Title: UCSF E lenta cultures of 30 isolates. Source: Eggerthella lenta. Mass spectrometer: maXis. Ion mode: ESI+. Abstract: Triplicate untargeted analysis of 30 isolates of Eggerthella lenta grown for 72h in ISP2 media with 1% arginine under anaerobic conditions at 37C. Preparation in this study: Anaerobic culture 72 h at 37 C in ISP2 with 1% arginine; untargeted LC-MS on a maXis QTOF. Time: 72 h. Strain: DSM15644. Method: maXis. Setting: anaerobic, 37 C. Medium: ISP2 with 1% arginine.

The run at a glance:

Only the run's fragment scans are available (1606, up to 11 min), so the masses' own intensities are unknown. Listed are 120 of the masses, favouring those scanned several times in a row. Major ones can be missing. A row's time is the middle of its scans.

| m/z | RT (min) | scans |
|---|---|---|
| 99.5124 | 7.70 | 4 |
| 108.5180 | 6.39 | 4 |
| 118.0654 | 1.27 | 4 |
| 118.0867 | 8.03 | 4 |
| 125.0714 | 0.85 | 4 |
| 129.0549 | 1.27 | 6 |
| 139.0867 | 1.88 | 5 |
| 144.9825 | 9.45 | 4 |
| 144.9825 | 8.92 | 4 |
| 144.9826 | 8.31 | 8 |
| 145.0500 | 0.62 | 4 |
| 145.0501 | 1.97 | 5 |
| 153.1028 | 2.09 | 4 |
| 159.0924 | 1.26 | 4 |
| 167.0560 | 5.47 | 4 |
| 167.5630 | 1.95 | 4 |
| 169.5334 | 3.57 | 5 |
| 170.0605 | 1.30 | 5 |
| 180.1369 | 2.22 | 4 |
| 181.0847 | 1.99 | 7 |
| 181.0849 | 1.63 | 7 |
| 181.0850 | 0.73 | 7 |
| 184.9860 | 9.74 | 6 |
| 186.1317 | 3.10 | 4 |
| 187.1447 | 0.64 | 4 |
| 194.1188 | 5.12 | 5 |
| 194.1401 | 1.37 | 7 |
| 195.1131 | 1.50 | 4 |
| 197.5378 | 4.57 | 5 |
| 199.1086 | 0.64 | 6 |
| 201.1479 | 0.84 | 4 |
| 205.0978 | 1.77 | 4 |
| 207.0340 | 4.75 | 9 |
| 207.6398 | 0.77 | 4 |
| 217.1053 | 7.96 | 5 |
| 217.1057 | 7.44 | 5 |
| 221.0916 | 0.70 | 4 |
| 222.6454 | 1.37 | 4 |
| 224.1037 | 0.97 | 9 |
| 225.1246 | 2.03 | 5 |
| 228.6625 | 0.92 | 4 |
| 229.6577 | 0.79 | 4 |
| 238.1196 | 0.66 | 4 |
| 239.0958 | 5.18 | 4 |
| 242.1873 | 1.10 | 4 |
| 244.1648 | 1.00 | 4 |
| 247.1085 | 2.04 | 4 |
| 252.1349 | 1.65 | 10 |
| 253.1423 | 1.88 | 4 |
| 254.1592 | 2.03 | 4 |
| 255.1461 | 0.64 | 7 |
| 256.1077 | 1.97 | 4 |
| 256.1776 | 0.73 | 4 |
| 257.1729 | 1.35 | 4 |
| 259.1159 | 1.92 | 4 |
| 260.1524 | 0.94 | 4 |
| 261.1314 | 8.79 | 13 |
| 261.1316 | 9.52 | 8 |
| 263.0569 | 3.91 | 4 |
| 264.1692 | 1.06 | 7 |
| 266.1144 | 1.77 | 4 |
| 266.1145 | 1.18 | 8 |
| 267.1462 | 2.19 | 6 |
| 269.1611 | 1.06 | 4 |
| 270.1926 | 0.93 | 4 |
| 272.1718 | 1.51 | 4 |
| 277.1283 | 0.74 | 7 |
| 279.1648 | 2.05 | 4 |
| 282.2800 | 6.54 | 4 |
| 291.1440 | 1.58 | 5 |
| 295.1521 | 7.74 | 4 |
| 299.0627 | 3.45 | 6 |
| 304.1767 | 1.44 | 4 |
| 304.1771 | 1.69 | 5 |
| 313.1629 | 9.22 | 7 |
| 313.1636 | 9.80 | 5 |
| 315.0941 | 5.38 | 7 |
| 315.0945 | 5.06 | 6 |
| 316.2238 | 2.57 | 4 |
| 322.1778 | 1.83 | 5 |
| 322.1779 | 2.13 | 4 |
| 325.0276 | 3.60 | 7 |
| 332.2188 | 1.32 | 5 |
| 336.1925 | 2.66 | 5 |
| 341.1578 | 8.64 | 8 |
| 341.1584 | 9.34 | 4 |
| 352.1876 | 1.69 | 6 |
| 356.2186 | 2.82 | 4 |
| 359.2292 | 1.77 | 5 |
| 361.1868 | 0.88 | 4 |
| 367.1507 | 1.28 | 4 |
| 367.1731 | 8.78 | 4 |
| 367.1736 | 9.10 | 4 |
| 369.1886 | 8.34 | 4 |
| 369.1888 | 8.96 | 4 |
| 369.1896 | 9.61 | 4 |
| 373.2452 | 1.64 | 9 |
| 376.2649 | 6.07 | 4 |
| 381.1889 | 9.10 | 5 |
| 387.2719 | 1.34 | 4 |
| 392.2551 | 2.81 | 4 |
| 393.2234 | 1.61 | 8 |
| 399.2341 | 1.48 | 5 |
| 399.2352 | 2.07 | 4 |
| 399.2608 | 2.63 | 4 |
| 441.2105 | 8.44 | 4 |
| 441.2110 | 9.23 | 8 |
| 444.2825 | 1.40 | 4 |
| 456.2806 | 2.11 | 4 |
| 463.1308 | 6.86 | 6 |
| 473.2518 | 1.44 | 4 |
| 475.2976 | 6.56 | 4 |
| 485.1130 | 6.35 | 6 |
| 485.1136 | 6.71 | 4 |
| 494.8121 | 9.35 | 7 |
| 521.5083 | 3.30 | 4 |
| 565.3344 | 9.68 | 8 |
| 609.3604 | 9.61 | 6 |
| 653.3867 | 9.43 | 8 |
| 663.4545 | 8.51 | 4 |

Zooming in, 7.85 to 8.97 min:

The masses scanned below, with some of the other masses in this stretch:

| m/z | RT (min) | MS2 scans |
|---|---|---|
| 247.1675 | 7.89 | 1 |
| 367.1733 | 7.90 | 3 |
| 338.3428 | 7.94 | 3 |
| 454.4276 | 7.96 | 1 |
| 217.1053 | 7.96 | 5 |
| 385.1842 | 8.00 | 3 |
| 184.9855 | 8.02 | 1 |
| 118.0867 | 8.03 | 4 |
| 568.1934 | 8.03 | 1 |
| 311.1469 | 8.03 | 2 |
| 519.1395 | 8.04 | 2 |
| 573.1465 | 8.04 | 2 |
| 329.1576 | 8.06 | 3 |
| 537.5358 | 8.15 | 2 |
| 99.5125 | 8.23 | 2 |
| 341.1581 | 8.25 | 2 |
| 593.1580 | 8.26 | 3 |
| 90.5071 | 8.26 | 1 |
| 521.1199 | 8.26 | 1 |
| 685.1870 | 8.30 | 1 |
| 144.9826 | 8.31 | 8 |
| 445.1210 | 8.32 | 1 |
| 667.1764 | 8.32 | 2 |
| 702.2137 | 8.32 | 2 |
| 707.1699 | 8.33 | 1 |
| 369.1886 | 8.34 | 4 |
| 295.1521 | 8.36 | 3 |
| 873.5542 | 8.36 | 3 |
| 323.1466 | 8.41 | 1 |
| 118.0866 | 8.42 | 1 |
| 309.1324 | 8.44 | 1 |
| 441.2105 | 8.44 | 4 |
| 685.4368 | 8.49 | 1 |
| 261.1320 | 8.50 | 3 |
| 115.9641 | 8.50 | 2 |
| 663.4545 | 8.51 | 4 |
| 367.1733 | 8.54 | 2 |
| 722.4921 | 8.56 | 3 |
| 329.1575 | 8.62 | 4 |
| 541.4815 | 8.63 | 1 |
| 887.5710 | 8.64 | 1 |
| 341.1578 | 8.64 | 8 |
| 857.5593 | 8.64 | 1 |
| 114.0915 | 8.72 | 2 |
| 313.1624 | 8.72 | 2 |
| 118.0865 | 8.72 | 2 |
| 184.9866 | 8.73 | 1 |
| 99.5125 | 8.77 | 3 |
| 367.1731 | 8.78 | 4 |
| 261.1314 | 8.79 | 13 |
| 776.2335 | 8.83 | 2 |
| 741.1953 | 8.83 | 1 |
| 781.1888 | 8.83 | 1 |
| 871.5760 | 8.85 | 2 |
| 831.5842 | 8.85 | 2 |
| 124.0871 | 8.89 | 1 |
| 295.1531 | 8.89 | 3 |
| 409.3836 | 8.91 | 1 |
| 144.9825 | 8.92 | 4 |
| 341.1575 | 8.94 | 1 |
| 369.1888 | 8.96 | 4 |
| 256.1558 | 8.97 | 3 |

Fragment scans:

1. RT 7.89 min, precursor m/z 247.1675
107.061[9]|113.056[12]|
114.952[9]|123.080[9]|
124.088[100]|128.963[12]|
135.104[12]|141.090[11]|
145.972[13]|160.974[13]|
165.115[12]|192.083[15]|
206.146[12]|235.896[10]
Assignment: Best ion formula, uncertain: C12H19N6+.
Peaks:
- 165.115 C8H13N4+ (C4H6N2 lost)
- 135.104 C9H13N+•
- 124.088 C6H10N3+ (C6H9N3 lost)
- 107.061 C6H7N2+ (C6H12N4 lost)

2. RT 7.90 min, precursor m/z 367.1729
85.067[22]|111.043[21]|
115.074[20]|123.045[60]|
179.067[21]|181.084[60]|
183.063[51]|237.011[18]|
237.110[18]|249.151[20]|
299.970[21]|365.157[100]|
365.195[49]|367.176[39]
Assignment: Best ion formula, uncertain: C17H28NaO7+. The call may need more than this one scan.

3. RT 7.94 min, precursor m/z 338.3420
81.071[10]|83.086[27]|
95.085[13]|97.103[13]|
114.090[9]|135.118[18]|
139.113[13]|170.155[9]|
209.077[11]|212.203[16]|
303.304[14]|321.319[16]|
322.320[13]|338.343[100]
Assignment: Probably FA 22:1 amide, C22H43NO, as [M+H]+.

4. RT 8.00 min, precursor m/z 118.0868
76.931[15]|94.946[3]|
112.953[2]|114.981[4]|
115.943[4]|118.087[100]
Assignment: Best ion formula, uncertain: C5H12NO2+. This scan alone may not settle the call.

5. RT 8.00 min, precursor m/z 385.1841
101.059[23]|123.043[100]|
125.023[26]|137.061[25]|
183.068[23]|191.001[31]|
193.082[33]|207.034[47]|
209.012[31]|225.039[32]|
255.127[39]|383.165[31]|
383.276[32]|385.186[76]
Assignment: Best ion formula, uncertain: C19H29O8+. This scan alone may not settle the call. Much of the strong signal is not assigned to this ion.

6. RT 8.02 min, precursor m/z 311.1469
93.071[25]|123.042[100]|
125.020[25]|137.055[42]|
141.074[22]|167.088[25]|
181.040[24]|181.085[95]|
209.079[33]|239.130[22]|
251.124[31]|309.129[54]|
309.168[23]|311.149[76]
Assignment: Neutral losses: C2H4O2 to 251.124. Low-mass fragments fit 93.071 C7H9+.

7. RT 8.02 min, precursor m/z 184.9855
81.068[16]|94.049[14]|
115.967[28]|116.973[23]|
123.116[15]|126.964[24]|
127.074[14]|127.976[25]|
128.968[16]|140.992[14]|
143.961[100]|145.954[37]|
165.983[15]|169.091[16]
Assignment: Reads as inorganic or metal-containing ion.

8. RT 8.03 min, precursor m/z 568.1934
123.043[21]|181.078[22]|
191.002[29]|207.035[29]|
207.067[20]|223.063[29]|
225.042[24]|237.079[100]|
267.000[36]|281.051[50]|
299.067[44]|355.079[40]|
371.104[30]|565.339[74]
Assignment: Reads as siloxane background ion. This scan alone may not settle the call.

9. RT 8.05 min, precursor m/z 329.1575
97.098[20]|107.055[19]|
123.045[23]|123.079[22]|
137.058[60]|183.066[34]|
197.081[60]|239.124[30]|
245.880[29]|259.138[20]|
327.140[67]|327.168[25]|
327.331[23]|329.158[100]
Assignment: Low-mass fragments fit 123.045 C7H7O2+.

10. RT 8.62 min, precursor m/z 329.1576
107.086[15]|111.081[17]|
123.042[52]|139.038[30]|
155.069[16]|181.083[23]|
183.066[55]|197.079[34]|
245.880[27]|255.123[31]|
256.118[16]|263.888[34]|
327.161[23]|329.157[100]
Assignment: Best ion formula, uncertain: C14H26NaO7+. This ion alone may not settle the call.

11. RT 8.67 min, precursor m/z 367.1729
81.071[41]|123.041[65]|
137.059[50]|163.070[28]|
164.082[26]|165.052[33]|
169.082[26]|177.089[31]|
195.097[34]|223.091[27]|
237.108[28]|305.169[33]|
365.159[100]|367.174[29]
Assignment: Best ion formula, uncertain: C17H28NaO7+. The call may need more than this one scan.

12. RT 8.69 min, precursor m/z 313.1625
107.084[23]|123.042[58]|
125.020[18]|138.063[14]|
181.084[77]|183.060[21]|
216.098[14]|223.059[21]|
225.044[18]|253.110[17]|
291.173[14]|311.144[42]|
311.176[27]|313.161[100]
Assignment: Best ion formula, uncertain: C14H26NaO6+. The call may need more than this one scan.

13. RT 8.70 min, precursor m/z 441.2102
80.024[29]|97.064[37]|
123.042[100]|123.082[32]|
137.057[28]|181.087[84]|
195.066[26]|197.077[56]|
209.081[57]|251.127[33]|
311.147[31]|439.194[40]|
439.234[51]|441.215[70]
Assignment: Low-mass fragments fit 80.024 C3H2N3+.

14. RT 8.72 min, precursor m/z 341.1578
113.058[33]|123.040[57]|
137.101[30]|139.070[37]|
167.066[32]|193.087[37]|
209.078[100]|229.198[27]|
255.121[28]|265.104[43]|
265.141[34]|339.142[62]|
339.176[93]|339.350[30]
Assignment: No annotation.

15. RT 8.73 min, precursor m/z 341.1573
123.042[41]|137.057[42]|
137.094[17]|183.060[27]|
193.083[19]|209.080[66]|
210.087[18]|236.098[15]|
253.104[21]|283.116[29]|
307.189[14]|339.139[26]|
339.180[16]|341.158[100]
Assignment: Best ion formula, uncertain: C15H26NaO7+. The call may need more than this one scan.

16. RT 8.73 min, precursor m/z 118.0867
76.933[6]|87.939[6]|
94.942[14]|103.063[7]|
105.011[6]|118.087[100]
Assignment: Best ion formula, uncertain: C5H12NO2+.

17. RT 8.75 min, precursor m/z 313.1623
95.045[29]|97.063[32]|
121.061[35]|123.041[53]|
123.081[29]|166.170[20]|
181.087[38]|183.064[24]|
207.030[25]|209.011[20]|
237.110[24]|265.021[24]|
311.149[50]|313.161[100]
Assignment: Low-mass fragments fit 123.081 C8H11O+.

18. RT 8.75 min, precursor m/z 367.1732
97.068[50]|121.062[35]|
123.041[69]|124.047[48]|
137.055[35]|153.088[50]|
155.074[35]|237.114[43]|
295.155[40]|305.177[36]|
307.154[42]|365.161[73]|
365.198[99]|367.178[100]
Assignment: Unassigned.

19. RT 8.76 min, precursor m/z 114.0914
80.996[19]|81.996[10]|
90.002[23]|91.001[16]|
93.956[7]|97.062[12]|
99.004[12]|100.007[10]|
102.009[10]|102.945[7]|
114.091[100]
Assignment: Best ion formula, uncertain: C6H12NO+.

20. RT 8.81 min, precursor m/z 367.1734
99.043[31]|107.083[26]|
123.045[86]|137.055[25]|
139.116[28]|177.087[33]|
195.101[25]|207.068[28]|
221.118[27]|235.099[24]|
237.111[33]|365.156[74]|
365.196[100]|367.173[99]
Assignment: Best ion formula, uncertain: C17H28NaO7+. The call may need more than this one scan.

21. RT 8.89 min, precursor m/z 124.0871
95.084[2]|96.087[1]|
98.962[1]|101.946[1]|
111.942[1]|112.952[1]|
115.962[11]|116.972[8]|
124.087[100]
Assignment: Best ion formula, uncertain: C6H10N3+.

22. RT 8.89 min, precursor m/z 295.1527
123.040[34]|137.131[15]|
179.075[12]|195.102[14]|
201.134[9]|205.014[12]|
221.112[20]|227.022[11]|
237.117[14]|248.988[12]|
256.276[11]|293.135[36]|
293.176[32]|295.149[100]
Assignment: Unknown.

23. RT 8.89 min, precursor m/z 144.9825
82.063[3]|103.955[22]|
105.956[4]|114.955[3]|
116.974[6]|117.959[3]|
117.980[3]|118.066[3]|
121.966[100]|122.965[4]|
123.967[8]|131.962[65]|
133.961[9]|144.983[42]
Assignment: Reads as inorganic or metal-containing ion.

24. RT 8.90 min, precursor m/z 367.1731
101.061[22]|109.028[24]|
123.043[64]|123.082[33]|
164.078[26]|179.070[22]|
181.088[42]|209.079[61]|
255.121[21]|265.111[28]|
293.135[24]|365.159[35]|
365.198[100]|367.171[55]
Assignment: Best ion formula, uncertain: C19H23N6S+. This scan alone may not settle the call. Much of the strong signal is not assigned to this ion.

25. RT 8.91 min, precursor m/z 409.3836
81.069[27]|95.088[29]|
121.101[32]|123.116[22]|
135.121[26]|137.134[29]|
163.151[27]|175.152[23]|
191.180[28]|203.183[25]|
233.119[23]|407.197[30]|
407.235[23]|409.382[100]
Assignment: The ion is C30H49+. Much of the strong signal is not assigned to this ion.

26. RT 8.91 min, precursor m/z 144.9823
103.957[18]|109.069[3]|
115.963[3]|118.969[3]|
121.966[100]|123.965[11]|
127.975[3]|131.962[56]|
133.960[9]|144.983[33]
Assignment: Reads as inorganic or metal-containing ion.

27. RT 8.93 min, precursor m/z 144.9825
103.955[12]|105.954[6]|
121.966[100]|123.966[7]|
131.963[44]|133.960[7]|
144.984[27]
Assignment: Reads as inorganic or metal-containing ion.

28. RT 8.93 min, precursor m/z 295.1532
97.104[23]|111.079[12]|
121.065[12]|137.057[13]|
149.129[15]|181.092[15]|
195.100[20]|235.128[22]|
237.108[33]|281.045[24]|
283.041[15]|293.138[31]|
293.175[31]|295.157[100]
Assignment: No confident match or formula.

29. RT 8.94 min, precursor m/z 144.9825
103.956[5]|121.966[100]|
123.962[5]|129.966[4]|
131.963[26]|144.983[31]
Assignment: Reads as inorganic or metal-containing ion.

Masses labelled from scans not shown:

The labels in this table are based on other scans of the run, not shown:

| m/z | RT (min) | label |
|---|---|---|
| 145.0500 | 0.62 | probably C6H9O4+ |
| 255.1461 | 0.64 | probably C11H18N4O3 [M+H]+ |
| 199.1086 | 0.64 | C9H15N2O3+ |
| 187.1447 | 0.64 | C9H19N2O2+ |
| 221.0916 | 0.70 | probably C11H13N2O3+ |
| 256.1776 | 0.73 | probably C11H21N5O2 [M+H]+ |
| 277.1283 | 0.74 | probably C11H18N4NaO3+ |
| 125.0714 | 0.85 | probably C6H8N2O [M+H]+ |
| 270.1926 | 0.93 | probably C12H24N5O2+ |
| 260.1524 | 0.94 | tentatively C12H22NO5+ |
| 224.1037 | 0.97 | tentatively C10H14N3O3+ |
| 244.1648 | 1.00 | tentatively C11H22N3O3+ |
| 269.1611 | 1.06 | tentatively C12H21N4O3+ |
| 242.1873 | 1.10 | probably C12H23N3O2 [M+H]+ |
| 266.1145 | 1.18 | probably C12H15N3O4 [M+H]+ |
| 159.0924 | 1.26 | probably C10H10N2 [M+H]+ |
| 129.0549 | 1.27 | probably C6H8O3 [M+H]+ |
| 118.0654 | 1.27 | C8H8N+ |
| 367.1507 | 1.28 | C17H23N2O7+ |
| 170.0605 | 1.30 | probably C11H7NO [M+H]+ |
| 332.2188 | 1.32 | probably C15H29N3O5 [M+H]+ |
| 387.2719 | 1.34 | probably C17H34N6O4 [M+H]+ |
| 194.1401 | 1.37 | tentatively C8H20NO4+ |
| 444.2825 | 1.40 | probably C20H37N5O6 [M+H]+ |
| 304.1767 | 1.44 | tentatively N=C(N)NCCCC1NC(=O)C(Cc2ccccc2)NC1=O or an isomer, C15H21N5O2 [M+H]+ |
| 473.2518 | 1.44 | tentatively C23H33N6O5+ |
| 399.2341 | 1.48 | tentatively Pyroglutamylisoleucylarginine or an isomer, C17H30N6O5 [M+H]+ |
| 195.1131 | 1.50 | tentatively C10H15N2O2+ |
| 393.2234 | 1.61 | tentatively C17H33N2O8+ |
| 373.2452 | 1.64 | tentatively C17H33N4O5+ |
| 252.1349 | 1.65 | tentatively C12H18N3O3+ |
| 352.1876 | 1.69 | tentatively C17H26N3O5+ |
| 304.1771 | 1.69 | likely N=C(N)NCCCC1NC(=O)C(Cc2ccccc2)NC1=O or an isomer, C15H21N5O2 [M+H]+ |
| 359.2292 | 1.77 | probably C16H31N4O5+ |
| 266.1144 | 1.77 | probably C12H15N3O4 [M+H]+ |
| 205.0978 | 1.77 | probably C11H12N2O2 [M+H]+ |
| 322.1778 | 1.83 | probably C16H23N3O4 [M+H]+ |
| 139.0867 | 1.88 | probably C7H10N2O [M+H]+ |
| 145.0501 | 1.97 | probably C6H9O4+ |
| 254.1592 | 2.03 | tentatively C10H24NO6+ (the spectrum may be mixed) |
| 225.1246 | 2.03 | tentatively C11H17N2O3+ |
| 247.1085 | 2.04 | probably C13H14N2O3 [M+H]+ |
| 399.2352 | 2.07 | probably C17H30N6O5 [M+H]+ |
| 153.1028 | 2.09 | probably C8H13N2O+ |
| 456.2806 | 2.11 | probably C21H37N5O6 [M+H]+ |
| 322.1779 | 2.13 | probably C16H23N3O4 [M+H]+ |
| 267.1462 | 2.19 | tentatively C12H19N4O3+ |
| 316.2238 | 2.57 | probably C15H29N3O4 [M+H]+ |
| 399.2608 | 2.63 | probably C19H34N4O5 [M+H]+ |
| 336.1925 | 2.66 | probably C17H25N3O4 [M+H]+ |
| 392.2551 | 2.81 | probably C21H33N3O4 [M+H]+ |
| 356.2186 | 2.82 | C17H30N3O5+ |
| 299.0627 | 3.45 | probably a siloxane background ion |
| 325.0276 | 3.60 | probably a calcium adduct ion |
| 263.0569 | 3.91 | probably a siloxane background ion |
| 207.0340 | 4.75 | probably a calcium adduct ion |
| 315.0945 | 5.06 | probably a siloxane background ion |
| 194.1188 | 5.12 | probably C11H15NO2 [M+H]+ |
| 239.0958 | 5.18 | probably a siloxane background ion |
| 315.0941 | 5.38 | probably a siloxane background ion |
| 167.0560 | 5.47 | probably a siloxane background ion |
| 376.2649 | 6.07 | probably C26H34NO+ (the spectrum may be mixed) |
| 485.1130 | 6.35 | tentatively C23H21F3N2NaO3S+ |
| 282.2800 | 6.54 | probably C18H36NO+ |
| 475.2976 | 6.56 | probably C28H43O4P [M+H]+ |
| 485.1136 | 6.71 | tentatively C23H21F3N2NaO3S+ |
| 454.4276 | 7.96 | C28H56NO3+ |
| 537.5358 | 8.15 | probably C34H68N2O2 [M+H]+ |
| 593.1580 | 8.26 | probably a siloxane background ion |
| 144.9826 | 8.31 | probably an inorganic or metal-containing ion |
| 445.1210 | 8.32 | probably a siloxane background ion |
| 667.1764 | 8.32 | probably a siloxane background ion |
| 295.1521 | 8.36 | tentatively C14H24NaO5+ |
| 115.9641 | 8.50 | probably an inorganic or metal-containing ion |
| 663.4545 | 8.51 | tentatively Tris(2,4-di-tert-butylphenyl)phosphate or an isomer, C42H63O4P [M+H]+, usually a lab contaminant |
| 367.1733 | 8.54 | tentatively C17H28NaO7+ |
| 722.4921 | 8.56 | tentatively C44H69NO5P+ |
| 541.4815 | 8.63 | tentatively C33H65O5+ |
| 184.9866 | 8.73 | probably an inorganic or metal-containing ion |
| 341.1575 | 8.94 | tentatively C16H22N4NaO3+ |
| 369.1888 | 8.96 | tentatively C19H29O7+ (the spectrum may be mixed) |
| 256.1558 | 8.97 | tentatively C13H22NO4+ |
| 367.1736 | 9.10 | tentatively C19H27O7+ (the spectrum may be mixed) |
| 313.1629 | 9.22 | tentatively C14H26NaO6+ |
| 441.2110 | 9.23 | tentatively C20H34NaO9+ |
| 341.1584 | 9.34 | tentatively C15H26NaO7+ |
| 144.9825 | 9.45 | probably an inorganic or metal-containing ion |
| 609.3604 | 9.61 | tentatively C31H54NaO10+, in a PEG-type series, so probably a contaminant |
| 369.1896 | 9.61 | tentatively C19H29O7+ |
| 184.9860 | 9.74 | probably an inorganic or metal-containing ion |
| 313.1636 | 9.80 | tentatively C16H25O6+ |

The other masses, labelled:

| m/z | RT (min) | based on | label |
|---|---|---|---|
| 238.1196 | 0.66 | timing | probably [M+H-NH3]+ of the molecule that gives 255.1461 (C11H18N4O3) |
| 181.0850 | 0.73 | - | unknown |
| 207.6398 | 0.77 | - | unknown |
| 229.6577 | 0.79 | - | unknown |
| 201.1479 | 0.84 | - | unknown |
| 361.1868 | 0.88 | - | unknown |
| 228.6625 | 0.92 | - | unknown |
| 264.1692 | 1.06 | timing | probably [M+Na]+ of the molecule that gives 242.1873 (C12H23N3O2) |
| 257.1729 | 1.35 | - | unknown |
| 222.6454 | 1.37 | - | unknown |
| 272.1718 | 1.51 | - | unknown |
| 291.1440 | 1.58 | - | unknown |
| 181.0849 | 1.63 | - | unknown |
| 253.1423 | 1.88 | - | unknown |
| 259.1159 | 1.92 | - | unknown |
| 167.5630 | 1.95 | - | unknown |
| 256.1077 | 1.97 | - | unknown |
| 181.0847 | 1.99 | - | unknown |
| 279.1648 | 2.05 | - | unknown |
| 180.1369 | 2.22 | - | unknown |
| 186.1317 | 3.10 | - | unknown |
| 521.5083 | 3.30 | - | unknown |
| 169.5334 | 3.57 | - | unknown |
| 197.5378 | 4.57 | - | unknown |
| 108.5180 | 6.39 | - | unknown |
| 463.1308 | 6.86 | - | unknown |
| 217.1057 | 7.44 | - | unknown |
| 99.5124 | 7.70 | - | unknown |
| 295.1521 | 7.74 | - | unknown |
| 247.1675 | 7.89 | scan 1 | tentatively C12H19N6+ |
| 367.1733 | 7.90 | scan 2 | tentatively C17H28NaO7+ |
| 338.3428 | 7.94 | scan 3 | likely FA 22:1 amide, C22H43NO [M+H]+, usually a lab contaminant |
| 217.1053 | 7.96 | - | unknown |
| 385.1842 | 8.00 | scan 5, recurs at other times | tentatively C19H29O8+ (the spectrum may be mixed) (perhaps background, or a peak's tail) |
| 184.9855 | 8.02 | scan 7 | probably an inorganic or metal-containing ion |
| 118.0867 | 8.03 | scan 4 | tentatively C5H12NO2+ |
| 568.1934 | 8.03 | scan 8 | probably a siloxane background ion |
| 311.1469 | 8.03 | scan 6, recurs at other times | unknown (perhaps background, or a peak's tail) |
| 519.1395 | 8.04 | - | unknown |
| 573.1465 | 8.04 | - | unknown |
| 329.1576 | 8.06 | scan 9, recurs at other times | unknown (perhaps background, or a peak's tail) |
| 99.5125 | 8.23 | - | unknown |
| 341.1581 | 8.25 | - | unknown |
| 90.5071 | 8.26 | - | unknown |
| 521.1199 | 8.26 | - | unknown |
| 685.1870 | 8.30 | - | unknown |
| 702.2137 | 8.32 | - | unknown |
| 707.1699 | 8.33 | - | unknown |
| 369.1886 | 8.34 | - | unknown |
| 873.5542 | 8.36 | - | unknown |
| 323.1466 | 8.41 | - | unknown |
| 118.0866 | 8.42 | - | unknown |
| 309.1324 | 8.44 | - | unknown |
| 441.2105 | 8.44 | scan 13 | unknown |
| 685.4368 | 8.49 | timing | probably [M+Na]+ of the molecule that gives 663.4545 (tentatively Tris(2,4-di-tert-butylphenyl)phosphate or an isomer), usually a lab contaminant |
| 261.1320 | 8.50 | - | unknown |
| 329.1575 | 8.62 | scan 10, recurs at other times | tentatively C14H26NaO7+ (perhaps background, or a peak's tail) |
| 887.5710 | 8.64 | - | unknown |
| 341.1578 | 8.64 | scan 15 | tentatively C15H26NaO7+ |
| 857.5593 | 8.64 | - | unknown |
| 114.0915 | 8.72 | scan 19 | tentatively C6H12NO+ |
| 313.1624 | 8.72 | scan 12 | tentatively C14H26NaO6+ |
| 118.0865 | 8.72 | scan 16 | tentatively C5H12NO2+ |
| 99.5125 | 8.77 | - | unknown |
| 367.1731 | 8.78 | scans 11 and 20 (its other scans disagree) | tentatively C17H28NaO7+ |
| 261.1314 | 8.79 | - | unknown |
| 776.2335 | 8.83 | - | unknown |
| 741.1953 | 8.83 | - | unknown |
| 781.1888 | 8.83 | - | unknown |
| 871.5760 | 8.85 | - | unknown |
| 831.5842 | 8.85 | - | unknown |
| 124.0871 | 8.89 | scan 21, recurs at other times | tentatively C6H10N3+ (perhaps background, or a peak's tail) |
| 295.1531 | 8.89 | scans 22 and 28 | unknown |
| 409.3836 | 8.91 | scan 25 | probably C30H49+ (the spectrum may be mixed) |
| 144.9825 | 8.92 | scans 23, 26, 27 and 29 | probably an inorganic or metal-containing ion |
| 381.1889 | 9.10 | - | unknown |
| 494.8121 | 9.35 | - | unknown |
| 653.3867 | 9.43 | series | probably a PEG-type polymer or detergent, in a series with steps of C2H4O |
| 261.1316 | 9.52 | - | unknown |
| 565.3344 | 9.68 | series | probably a PEG-type polymer or detergent, in a series with steps of C2H4O |

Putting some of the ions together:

- At 0.64 min, 2 masses probably come from one molecule, C11H18N4O3: 255.1461 [M+H]+ and 238.1196 [M+H-NH3]+.
- At 1.10 min, 2 masses probably come from one molecule, C12H23N3O2: 242.1873 [M+H]+ and 264.1692 [M+Na]+.
- At 8.51 min, 2 masses probably come from one molecule, tentatively Tris(2,4-di-tert-butylphenyl)phosphate or an isomer (C42H63O4P), usually a lab contaminant: 663.4545 [M+H]+ and 685.4368 [M+Na]+.